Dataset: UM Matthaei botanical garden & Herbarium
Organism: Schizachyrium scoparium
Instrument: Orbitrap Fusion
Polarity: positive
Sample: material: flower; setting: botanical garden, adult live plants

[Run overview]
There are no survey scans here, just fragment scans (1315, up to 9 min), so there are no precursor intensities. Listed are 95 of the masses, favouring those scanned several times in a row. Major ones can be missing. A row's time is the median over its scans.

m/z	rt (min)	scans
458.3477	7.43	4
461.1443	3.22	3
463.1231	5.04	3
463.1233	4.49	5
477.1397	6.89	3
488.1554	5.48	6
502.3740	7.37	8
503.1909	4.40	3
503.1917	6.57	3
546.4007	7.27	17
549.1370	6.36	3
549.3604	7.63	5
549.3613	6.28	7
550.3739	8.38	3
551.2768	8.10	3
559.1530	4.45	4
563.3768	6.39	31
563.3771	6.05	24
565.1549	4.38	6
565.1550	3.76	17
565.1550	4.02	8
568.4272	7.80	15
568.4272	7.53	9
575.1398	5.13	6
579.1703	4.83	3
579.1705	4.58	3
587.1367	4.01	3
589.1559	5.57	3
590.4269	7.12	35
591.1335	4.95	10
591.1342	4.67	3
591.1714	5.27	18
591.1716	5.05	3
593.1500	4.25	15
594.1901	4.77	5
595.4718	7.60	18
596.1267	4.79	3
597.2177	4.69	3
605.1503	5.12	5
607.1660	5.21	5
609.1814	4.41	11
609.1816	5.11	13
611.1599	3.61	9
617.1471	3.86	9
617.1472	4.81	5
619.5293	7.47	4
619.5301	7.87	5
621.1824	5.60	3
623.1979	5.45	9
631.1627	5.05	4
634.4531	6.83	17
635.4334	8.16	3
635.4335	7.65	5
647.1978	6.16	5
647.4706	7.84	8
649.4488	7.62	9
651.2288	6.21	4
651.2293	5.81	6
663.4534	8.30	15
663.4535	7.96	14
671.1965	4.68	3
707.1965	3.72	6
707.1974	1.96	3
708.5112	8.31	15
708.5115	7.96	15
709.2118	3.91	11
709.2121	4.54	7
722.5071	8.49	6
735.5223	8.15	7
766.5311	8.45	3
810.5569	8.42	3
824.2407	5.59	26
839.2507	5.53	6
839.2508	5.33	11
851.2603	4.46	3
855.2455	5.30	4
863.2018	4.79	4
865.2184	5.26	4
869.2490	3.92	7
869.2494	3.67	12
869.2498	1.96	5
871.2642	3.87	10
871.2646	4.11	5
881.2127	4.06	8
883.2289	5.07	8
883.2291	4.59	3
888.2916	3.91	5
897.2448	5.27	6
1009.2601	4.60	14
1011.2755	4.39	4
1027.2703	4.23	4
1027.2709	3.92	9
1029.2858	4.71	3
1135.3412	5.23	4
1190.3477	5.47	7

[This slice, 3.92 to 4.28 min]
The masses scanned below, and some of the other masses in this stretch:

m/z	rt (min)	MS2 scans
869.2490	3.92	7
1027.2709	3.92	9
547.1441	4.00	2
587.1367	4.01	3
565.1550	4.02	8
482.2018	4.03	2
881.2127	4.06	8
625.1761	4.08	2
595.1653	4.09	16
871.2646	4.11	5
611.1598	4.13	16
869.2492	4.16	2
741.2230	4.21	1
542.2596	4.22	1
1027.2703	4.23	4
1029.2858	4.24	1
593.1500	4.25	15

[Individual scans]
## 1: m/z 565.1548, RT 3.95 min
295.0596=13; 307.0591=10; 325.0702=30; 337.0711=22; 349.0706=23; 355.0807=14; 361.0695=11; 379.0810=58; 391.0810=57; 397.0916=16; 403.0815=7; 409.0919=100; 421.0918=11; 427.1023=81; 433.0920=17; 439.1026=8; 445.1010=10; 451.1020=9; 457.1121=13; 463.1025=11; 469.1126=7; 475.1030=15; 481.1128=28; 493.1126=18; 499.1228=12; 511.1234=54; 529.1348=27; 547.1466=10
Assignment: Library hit: Isoschaftoside; C26H28O14; [M+H]+; O=c1cc(-c2ccc(O)cc2)oc2c(C3OC(CO)C(O)C(O)C3O)c(O)c(C3OCC(O)C(O)C3O)c(O)c12. The spectrum does not separate it from Schaftoside (O=c1cc(-c2ccc(O)cc2)oc2c(C3OCC(O)C(O)C3O)c(O)c(C3OC(CO)C(O)C(O)C3O)c(O)c12). (Phenylpropanoids and polyketides > Flavonoids).
Fragment ions: 529.1348: C26H25O12+ loss of 2 H2O | 511.1234: C26H23O11+ loss of 3 H2O | 499.1228: C25H23O11+ | 493.1126: C26H21O10+ | 481.1128: C25H21O10+ | 475.1030: C26H19O9+ | 469.1126: C24H21O10+ | 463.1025: C25H19O9+ | 457.1121: C23H21O10+ | 451.1020: C24H19O9+ | 439.1026: C23H19O9+ | 433.0920: C24H17O8+ | 427.1023: C22H19O9+ | 421.0918: C23H17O8+ | 403.0815: C23H15O7+ | 397.0916: C21H17O8+ | 355.0807: C19H15O7+ | 337.0711: C19H13O6+ | 325.0702: C18H13O6+ | 307.0591: C18H11O5+ | 295.0596: C17H11O5+

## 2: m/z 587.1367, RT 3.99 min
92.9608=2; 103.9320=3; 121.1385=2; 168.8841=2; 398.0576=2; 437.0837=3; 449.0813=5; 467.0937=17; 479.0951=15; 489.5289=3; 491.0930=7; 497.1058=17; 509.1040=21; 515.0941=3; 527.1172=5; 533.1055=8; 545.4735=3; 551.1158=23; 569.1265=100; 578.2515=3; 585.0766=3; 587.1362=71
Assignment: Elutes with scan 1, and together they fit one molecule, C26H28O14, as [M+H]+ there and [M+Na]+ here. Without that clue: Tentatively Schaftoside, O=c1cc(-c2ccc(O)cc2)oc2c(C3OCC(O)C(O)C3O)c(O)c(C3OC(CO)C(O)C(O)C3O)c(O)c12 (C26H28O14, [M+Na]+). (p = 0.62).
Possible structures for C26H28O14 [M+Na]+ (probability): Schaftoside, O=c1cc(-c2ccc(O)cc2)oc2c(C3OCC(O)C(O)C3O)c(O)c(C3OC(CO)C(O)C(O)C3O)c(O)c12 (0.62) | Isoschaftoside, O=c1cc(-c2ccc(O)cc2)oc2c(C3OC(CO)C(O)C(O)C3O)c(O)c(C3OCC(O)C(O)C3O)c(O)c12 (0.11) | COc1ccc(-c2cc(=O)c3c(O)c(C4OCC(O)C(O)C4O)c(O)c(C4OCC(O)C(O)C4O)c3o2)cc1O (0.03) | none of these (0.24)
Fragment ions: 587.1362: precursor | 569.1265: C26H26NaO13+ loss of H2O | 527.1172: C24H24NaO12+ loss of C2H4O2 | 509.1040: C24H22NaO11+ loss of C2H6O3 | 479.0951: C23H20NaO10+ | 467.0937: C22H20NaO10+

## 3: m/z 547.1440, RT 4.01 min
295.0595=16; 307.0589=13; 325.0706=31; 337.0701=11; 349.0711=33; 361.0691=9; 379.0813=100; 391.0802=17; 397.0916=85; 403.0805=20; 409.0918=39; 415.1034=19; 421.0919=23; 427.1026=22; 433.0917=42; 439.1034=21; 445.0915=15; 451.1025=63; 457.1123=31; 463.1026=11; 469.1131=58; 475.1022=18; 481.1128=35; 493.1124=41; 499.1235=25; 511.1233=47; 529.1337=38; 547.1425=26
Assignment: Comes out with scan 1, and together they fit one molecule, C26H28O14, as [M+H]+ there and [M+H-H2O]+ here. That would make the ion C26H27O13+.
Fragment ions: 547.1425: precursor | 529.1337: C26H25O12+ loss of H2O | 511.1233: C26H23O11+ loss of 2 H2O | 499.1235: C25H23O11+ loss of CH4O2 | 493.1124: C26H21O10+ loss of 3 H2O | 481.1128: C25H21O10+ | 475.1022: C26H19O9+ | 469.1131: C24H21O10+ loss of C2H6O3 | 463.1026: C25H19O9+ | 457.1123: C23H21O10+ loss of C3H6O3 | 451.1025: C24H19O9+ | 445.0915: C25H17O8+ | 439.1034: C23H19O9+ | 433.0917: C24H17O8+ | 427.1026: C22H19O9+ | 421.0919: C23H17O8+ | 415.1034: C21H19O9+ | 409.0918: C22H17O8+ | 403.0805: C23H15O7+ | 397.0916: C21H17O8+ | 379.0813: C21H15O7+ | 349.0711: C20H13O6+ | 337.0701: C19H13O6+ | 325.0706: C18H13O6+ | 307.0589: C18H11O5+ | 295.0595: C17H11O5+

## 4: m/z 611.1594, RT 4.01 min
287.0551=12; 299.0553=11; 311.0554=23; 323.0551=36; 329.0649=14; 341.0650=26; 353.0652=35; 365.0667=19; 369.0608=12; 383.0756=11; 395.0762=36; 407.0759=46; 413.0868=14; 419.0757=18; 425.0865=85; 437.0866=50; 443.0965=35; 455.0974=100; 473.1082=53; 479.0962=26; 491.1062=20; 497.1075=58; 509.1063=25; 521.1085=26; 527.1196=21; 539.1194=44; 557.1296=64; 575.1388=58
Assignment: Ion formula C27H31O16+; adduct and structure open. (p = 1.00).
Fragment ions: 575.1388: C27H27O14+ loss of 2 H2O | 557.1296: C27H25O13+ loss of 3 H2O | 539.1194: C27H23O12+ | 527.1196: C26H23O12+ | 521.1085: C27H21O11+ | 509.1063: C26H21O11+ | 497.1075: C25H21O11+ | 491.1062: C19H23O15+ | 479.0962: C25H19O10+ | 473.1082: C23H21O11+ | 443.0965: C22H19O10+ | 413.0868: C21H17O9+ | 383.0756: C20H15O8+ | 369.0608: C19H13O8+ | 353.0652: C19H13O7+ | 341.0650: C18H13O7+ | 329.0649: C17H13O7+ | 323.0551: C18H11O6+ | 311.0554: C17H11O6+ | 299.0553: C16H11O6+ | 287.0551: C15H11O6+

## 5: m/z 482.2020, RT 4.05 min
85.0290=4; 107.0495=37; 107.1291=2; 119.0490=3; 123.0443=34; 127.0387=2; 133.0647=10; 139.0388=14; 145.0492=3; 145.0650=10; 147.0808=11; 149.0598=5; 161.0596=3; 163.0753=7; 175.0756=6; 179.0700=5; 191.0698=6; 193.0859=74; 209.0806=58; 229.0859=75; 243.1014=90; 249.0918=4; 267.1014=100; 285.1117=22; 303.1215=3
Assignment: Likely formula C23H28O10 ([M+NH4]+, ion C23H32NO10+). (p = 0.75).
Fragment ions: 285.1117: C17H17O4+ | 249.0918: C17H13O2+ | 243.1014: C15H15O3+ | 229.0859: C14H13O3+ | 209.0806: C11H13O4+ | 193.0859: C11H13O3+ | 191.0698: C11H11O3+ | 179.0700: C10H11O3+ | 175.0756: C11H11O2+ | 163.0753: C10H11O2+ | 149.0598: C9H9O2+ | 147.0808: C10H11O+ | 145.0650: C10H9O+ | 139.0388: C7H7O3+ | 133.0647: C9H9O+ | 123.0443: C7H7O2+ | 107.0495: C7H7O+ | 85.0290: C4H5O2+

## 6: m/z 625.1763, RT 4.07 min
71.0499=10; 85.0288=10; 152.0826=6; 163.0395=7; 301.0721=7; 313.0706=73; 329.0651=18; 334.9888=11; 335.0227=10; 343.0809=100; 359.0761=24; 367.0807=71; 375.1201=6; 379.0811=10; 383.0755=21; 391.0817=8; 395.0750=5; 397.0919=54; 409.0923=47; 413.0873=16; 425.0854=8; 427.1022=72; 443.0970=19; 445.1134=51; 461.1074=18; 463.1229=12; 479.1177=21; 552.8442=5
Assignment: Ion formula C28H33O16+; adduct and structure open. (p = 1.00). Likely class: Flavonoids.
Fragment ions: 479.1177: C22H23O12+ | 463.1229: C22H23O11+ | 461.1074: C22H21O11+ | 445.1134: C22H21O10+ | 443.0970: C22H19O10+ | 427.1022: C22H19O9+ | 413.0873: C21H17O9+ | 397.0919: C21H17O8+ | 383.0755: C20H15O8+ | 367.0807: C20H15O7+ | 359.0761: C18H15O8+ | 343.0809: C18H15O7+ | 334.9888: C10H7O13+ | 329.0651: C17H13O7+ | 313.0706: C17H13O6+ | 301.0721: C16H13O6+ | 163.0395: C9H7O3+ | 85.0288: C4H5O2+ | 71.0499: C4H7O+

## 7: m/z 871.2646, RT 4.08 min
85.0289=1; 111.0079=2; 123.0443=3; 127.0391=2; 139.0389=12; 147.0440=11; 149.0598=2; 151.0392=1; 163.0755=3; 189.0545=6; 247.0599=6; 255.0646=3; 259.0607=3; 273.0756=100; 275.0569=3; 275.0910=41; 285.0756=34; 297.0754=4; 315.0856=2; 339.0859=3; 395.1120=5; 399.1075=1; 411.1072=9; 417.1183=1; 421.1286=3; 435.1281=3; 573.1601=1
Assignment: Best ion formula, uncertain: C42H47O20+. (p = 0.51).
Fragment ions: 411.1072: C22H19O8+ | 395.1120: C22H19O7+ | 297.0754: C17H13O5+ | 285.0756: C16H13O5+ | 275.0910: C15H15O5+ | 273.0756: C15H13O5+ | 247.0599: C13H11O5+ | 189.0545: C11H9O3+ | 147.0440: C9H7O2+ | 139.0389: C7H7O3+

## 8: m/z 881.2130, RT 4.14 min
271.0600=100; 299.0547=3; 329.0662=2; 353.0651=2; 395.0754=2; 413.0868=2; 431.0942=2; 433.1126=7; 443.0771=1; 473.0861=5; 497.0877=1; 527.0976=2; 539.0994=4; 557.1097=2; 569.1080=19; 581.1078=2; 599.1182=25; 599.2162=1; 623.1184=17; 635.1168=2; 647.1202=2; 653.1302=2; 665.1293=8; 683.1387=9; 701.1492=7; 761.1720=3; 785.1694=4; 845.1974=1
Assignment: Best ion formula, uncertain: C42H41O21+. This ion alone may not settle the call. (p = 0.57).
Fragment ions: 785.1694: C40H33O17+ | 701.1492: C36H29O15+ | 683.1387: C36H27O14+ | 623.1184: C34H23O12+ | 599.1182: C32H23O12+ | 569.1080: C31H21O11+ | 473.0861: C26H17O9+ | 433.1126: C21H21O10+ | 271.0600: C15H11O5+

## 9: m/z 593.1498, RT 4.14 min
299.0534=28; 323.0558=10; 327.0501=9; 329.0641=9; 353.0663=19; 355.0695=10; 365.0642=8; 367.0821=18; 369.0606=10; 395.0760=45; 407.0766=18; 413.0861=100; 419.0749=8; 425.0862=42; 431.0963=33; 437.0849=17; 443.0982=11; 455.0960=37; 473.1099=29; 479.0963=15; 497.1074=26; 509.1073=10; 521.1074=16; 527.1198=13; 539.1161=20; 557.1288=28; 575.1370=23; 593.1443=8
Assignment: Likely formula C27H28O15 ([M+H]+, ion C27H29O15+). (p = 0.76).
Fragment ions: 593.1443: precursor | 557.1288: C27H25O13+ loss of 2 H2O | 539.1161: C27H23O12+ loss of 3 H2O | 527.1198: C26H23O12+ | 521.1074: C27H21O11+ | 509.1073: C26H21O11+ | 497.1074: C25H21O11+ | 479.0963: C25H19O10+ | 473.1099: C23H21O11+ | 455.0960: C23H19O10+ | 443.0982: C22H19O10+ | 431.0963: C21H19O10+ | 425.0862: C22H17O9+ | 413.0861: C21H17O9+ | 395.0760: C21H15O8+ | 369.0606: C19H13O8+ | 367.0821: C20H15O7+ | 365.0642: C20H13O7+ | 353.0663: C19H13O7+ | 327.0501: C17H11O7+ | 323.0558: C18H11O6+

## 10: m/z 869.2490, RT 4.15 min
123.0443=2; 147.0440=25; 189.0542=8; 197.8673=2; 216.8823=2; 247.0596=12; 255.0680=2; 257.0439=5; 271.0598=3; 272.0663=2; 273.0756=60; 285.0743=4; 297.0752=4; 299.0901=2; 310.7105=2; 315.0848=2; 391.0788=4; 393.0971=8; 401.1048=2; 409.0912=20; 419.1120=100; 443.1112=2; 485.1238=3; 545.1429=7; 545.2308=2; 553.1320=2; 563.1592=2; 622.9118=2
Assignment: Likely formula C42H44O20 ([M+H]+, ion C42H45O20+). (p = 0.81).
Possible structures for C42H44O20 [M+H]+ (probability): O=C1CC(c2ccc(O)cc2)Oc2c1c(OC1OC(CO)C(O)C(O)C1O)cc(O)c2C1CC(c2ccc(O)c(O)c2)Oc2cc(O)cc(OC3OC(CO)C(O)C(O)C3O)c21 (in silico) (0.06) | O=C(c1c(O)cc(O)cc1OC1OC(CO)C(O)C(O)C1O)C1C(c2ccc(O)cc2)C(C(=O)c2c(O)cc(O)cc2OC2OC(CO)C(O)C(O)C2O)C1c1ccc(O)cc1 (0.04) | O=C1CC(c2ccc(O)cc2)Oc2c1c(OC1OC(CO)C(O)C(O)C1O)cc(O)c2C1c2c(O)cc(OC3OC(CO)C(O)C(O)C3O)cc2OC(c2ccc(O)cc2)C1O (0.04) | none of these (0.86)
Fragment ions: 545.1429: C30H25O10+ | 419.1120: C24H19O7+ | 409.0912: C22H17O8+ | 393.0971: C22H17O7+ | 273.0756: C15H13O5+ | 257.0439: C14H9O5+ | 247.0596: C13H11O5+ | 189.0542: C11H9O3+ | 147.0440: C9H7O2+

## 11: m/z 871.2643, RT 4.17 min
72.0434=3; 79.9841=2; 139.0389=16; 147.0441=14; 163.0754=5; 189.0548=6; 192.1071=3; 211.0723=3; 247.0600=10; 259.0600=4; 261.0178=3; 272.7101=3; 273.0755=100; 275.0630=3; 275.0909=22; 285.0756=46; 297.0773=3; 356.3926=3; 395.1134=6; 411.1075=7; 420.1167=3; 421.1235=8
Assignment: Best ion formula, uncertain: C42H47O20+. (p = 0.51).
Fragment ions: 421.1235: C31H17O2+ | 411.1075: C22H19O8+ | 395.1134: C22H19O7+ | 285.0756: C16H13O5+ | 275.0909: C15H15O5+ | 273.0755: C15H13O5+ | 259.0600: C14H11O5+ | 247.0600: C13H11O5+ | 189.0548: C11H9O3+ | 163.0754: C10H11O2+ | 147.0441: C9H7O2+ | 139.0389: C7H7O3+

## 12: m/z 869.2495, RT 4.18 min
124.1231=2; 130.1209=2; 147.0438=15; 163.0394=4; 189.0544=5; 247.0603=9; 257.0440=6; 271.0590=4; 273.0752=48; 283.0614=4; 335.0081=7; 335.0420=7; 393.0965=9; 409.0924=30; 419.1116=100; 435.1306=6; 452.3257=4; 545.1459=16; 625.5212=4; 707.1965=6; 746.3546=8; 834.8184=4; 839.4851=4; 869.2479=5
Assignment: Likely formula C42H44O20 ([M+H]+, ion C42H45O20+). (p = 0.81).
Possible structures for C42H44O20 [M+H]+ (probability): O=C1CC(c2ccc(O)cc2)Oc2c1c(OC1OC(CO)C(O)C(O)C1O)cc(O)c2C1CC(c2ccc(O)c(O)c2)Oc2cc(O)cc(OC3OC(CO)C(O)C(O)C3O)c21 (in silico) (0.06) | O=C(c1c(O)cc(O)cc1OC1OC(CO)C(O)C(O)C1O)C1C(c2ccc(O)cc2)C(C(=O)c2c(O)cc(O)cc2OC2OC(CO)C(O)C(O)C2O)C1c1ccc(O)cc1 (0.04) | O=C1CC(c2ccc(O)cc2)Oc2c1c(OC1OC(CO)C(O)C(O)C1O)cc(O)c2C1c2c(O)cc(OC3OC(CO)C(O)C(O)C3O)cc2OC(c2ccc(O)cc2)C1O (0.04) | none of these (0.86)
Fragment ions: 869.2479: precursor | 707.1965: C36H35O15+ | 545.1459: C30H25O10+ | 435.1306: C21H23O10+ | 419.1116: C24H19O7+ | 409.0924: C22H17O8+ | 393.0965: C22H17O7+ | 273.0752: C15H13O5+ | 257.0440: C14H9O5+ | 247.0603: C13H11O5+ | 189.0544: C11H9O3+ | 163.0394: C9H7O3+ | 147.0438: C9H7O2+

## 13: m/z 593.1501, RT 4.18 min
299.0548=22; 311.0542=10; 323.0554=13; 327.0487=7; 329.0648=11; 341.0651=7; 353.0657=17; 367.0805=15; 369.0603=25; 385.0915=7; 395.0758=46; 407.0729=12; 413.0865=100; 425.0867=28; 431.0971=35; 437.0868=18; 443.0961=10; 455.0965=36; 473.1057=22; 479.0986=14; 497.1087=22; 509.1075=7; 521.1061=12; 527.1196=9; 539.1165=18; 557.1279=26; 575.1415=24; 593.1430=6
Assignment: Likely formula C27H28O15 ([M+H]+, ion C27H29O15+). (p = 0.76).
Fragment ions: 575.1415: C27H27O14+ loss of H2O | 557.1279: C27H25O13+ loss of 2 H2O | 539.1165: C27H23O12+ loss of 3 H2O | 527.1196: C26H23O12+ | 521.1061: C27H21O11+ | 509.1075: C26H21O11+ | 497.1087: C25H21O11+ | 479.0986: C25H19O10+ | 455.0965: C23H19O10+ | 443.0961: C22H19O10+ | 431.0971: C21H19O10+ | 425.0867: C22H17O9+ | 413.0865: C21H17O9+ | 395.0758: C21H15O8+ | 385.0915: C20H17O8+ | 369.0603: C19H13O8+ | 367.0805: C20H15O7+ | 353.0657: C19H13O7+ | 341.0651: C18H13O7+ | 329.0648: C17H13O7+ | 327.0487: C17H11O7+ | 323.0554: C18H11O6+ | 311.0542: C17H11O6+ | 299.0548: C16H11O6+

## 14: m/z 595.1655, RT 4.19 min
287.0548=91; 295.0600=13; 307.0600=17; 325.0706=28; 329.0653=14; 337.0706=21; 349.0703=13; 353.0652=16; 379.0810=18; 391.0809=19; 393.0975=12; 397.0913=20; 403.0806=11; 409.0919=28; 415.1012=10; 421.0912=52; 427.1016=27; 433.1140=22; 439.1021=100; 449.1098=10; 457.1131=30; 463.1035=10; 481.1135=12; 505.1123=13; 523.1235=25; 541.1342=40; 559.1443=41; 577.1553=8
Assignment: Ion formula C27H31O15+; adduct and structure open. (p = 1.00).
Fragment ions: 577.1553: C27H29O14+ loss of H2O | 559.1443: C27H27O13+ loss of 2 H2O | 541.1342: C27H25O12+ loss of 3 H2O | 523.1235: C27H23O11+ | 505.1123: C27H21O10+ | 481.1135: C25H21O10+ | 463.1035: C25H19O9+ | 457.1131: C23H21O10+ | 449.1098: C21H21O11+ | 433.1140: C21H21O10+ | 427.1016: C22H19O9+ | 415.1012: C21H19O9+ | 397.0913: C21H17O8+ | 353.0652: C19H13O7+ | 337.0706: C19H13O6+ | 329.0653: C17H13O7+ | 325.0706: C18H13O6+ | 307.0600: C18H11O5+ | 295.0600: C17H11O5+ | 287.0548: C15H11O6+

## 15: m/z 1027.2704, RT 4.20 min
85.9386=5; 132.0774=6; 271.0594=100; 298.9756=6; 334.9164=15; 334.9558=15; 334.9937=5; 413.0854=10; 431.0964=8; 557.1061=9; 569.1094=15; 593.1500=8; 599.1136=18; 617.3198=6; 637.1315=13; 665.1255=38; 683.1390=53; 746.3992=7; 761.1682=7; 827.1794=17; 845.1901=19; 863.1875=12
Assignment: Ion formula C48H51O25+; adduct and structure open. A better scan would help confirm this. (p = 0.92).
Fragment ions: 863.1875: C38H39O23+ | 845.1901: C42H37O19+ | 761.1682: C38H33O17+ | 683.1390: C36H27O14+ | 593.1500: C27H29O15+ | 569.1094: C31H21O11+ | 431.0964: C21H19O10+ | 413.0854: C21H17O9+ | 271.0594: C15H11O5+

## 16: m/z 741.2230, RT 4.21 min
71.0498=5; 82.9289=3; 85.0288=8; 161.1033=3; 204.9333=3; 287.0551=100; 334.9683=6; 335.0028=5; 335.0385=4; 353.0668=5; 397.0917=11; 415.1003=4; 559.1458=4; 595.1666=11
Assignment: Likely formula C33H40O19 ([M+H]+, ion C33H41O19+). (p = 0.93). Likely class: Flavonoids.
Possible structures for C33H40O19 [M+H]+ (probability): CC1OC(Oc2c(-c3ccc(O)cc3)oc3cc(OC4OC(CO)C(O)C(O)C4OC4OC(C)C(O)C(O)C4O)cc(O)c3c2=O)C(O)C(O)C1O (0.12) | none of these (0.88)
Fragment ions: 595.1666: C27H31O15+ | 397.0917: C21H17O8+ | 353.0668: C19H13O7+ | 287.0551: C15H11O6+ | 85.0288: C4H5O2+ | 71.0498: C4H7O+

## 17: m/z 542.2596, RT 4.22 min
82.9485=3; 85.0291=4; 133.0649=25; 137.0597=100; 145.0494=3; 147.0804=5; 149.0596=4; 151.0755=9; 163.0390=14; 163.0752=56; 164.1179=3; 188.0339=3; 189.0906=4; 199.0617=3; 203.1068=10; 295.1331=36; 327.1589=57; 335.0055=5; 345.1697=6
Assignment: [M+NH4]+ of C26H36O11; a weak lead is Secoisolariciresinol monoglucoside, COc1cc(CC(CO)C(COC2OC(CO)C(O)C(O)C2O)Cc2ccc(O)c(OC)c2)ccc1O or something close to it. (p = 0.52). Likely class: Lignan glycosides.
Fragment ions: 345.1697: C20H25O5+ | 295.1331: C19H19O3+ | 203.1068: C13H15O2+ | 163.0752: C10H11O2+ | 163.0390: C9H7O3+ | 151.0755: C9H11O2+ | 147.0804: C10H11O+ | 137.0597: C8H9O2+ | 133.0649: C9H9O+ | 85.0291: C4H5O2+

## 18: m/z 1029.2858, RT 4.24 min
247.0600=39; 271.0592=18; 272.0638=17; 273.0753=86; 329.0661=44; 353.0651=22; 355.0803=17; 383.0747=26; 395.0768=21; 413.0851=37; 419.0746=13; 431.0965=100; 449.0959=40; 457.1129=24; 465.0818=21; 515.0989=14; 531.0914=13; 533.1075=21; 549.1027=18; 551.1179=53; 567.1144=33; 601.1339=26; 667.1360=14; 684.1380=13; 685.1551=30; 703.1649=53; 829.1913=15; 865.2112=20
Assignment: Best ion formula, uncertain: C48H53O25+. (p = 0.59).
Fragment ions: 703.1649: C36H31O15+ | 685.1551: C36H29O14+ | 684.1380: C25H32O22+• | 667.1360: C25H31O21+ | 601.1339: C32H25O12+ | 567.1144: C28H23O13+ | 515.0989: C28H19O10+ | 465.0818: C24H17O10+ | 457.1129: C23H21O10+ | 431.0965: C21H19O10+ | 419.0746: C23H15O8+ | 413.0851: C21H17O9+ | 395.0768: C21H15O8+ | 383.0747: C20H15O8+ | 355.0803: C19H15O7+ | 353.0651: C19H13O7+ | 329.0661: C17H13O7+ | 273.0753: C15H13O5+ | 271.0592: C15H11O5+ | 247.0600: C13H11O5+

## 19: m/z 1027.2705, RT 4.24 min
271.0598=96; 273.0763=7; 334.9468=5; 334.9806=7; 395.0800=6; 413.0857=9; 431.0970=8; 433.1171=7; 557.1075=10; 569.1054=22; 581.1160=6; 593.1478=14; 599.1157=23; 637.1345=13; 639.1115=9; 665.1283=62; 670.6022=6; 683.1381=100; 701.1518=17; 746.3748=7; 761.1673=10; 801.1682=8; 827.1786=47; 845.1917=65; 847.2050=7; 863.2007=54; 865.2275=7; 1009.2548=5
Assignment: Ion formula C48H51O25+; adduct and structure open. (p = 0.94). Likely class: Flavonoids.
Fragment ions: 863.2007: C42H39O20+ | 847.2050: C42H39O19+ | 845.1917: C42H37O19+ | 801.1682: C40H33O18+ | 701.1518: C36H29O15+ | 683.1381: C36H27O14+ | 665.1283: C36H25O13+ | 639.1115: C34H23O13+ | 581.1160: C25H25O16+ | 433.1171: C14H25O15+ | 431.0970: C21H19O10+ | 413.0857: C21H17O9+ | 273.0763: C15H13O5+ | 271.0598: C15H11O5+

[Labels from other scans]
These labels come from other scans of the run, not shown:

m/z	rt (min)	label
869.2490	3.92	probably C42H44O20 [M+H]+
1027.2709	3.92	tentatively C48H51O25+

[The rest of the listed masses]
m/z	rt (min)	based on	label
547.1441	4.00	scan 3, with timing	probably [M+H-H2O]+ of the molecule that gives 565.1550 (putatively Isoschaftoside or an isomer)
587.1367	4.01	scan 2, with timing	tentatively Schaftoside, C26H28O14 [M+Na]+, though it may just be [M+Na]+ of the molecule that gives 565.1550 (putatively Isoschaftoside or an isomer)
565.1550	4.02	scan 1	putatively Isoschaftoside or an isomer, C26H28O14 [M+H]+
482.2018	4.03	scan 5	probably C23H28O10 [M+NH4]+
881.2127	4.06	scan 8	tentatively C42H41O21+
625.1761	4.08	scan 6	C28H33O16+
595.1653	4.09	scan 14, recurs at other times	C27H31O15+ (perhaps background, or a peak's tail)
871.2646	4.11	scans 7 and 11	tentatively C42H47O20+
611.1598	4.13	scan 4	C27H31O16+
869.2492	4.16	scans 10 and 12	probably C42H44O20 [M+H]+
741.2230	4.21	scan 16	probably C33H40O19 [M+H]+
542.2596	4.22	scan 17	tentatively Secoisolariciresinol monoglucoside or an isomer, C26H36O11 [M+NH4]+
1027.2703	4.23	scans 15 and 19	probably C48H51O25+
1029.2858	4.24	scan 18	tentatively C48H53O25+
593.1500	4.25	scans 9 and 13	probably C27H28O15 [M+H]+

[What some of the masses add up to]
- At 4.02 min, 2 masses probably come from one molecule, putatively Isoschaftoside or an isomer (C26H28O14): 565.1550 [M+H]+ and 547.1441 [M+H-H2O]+.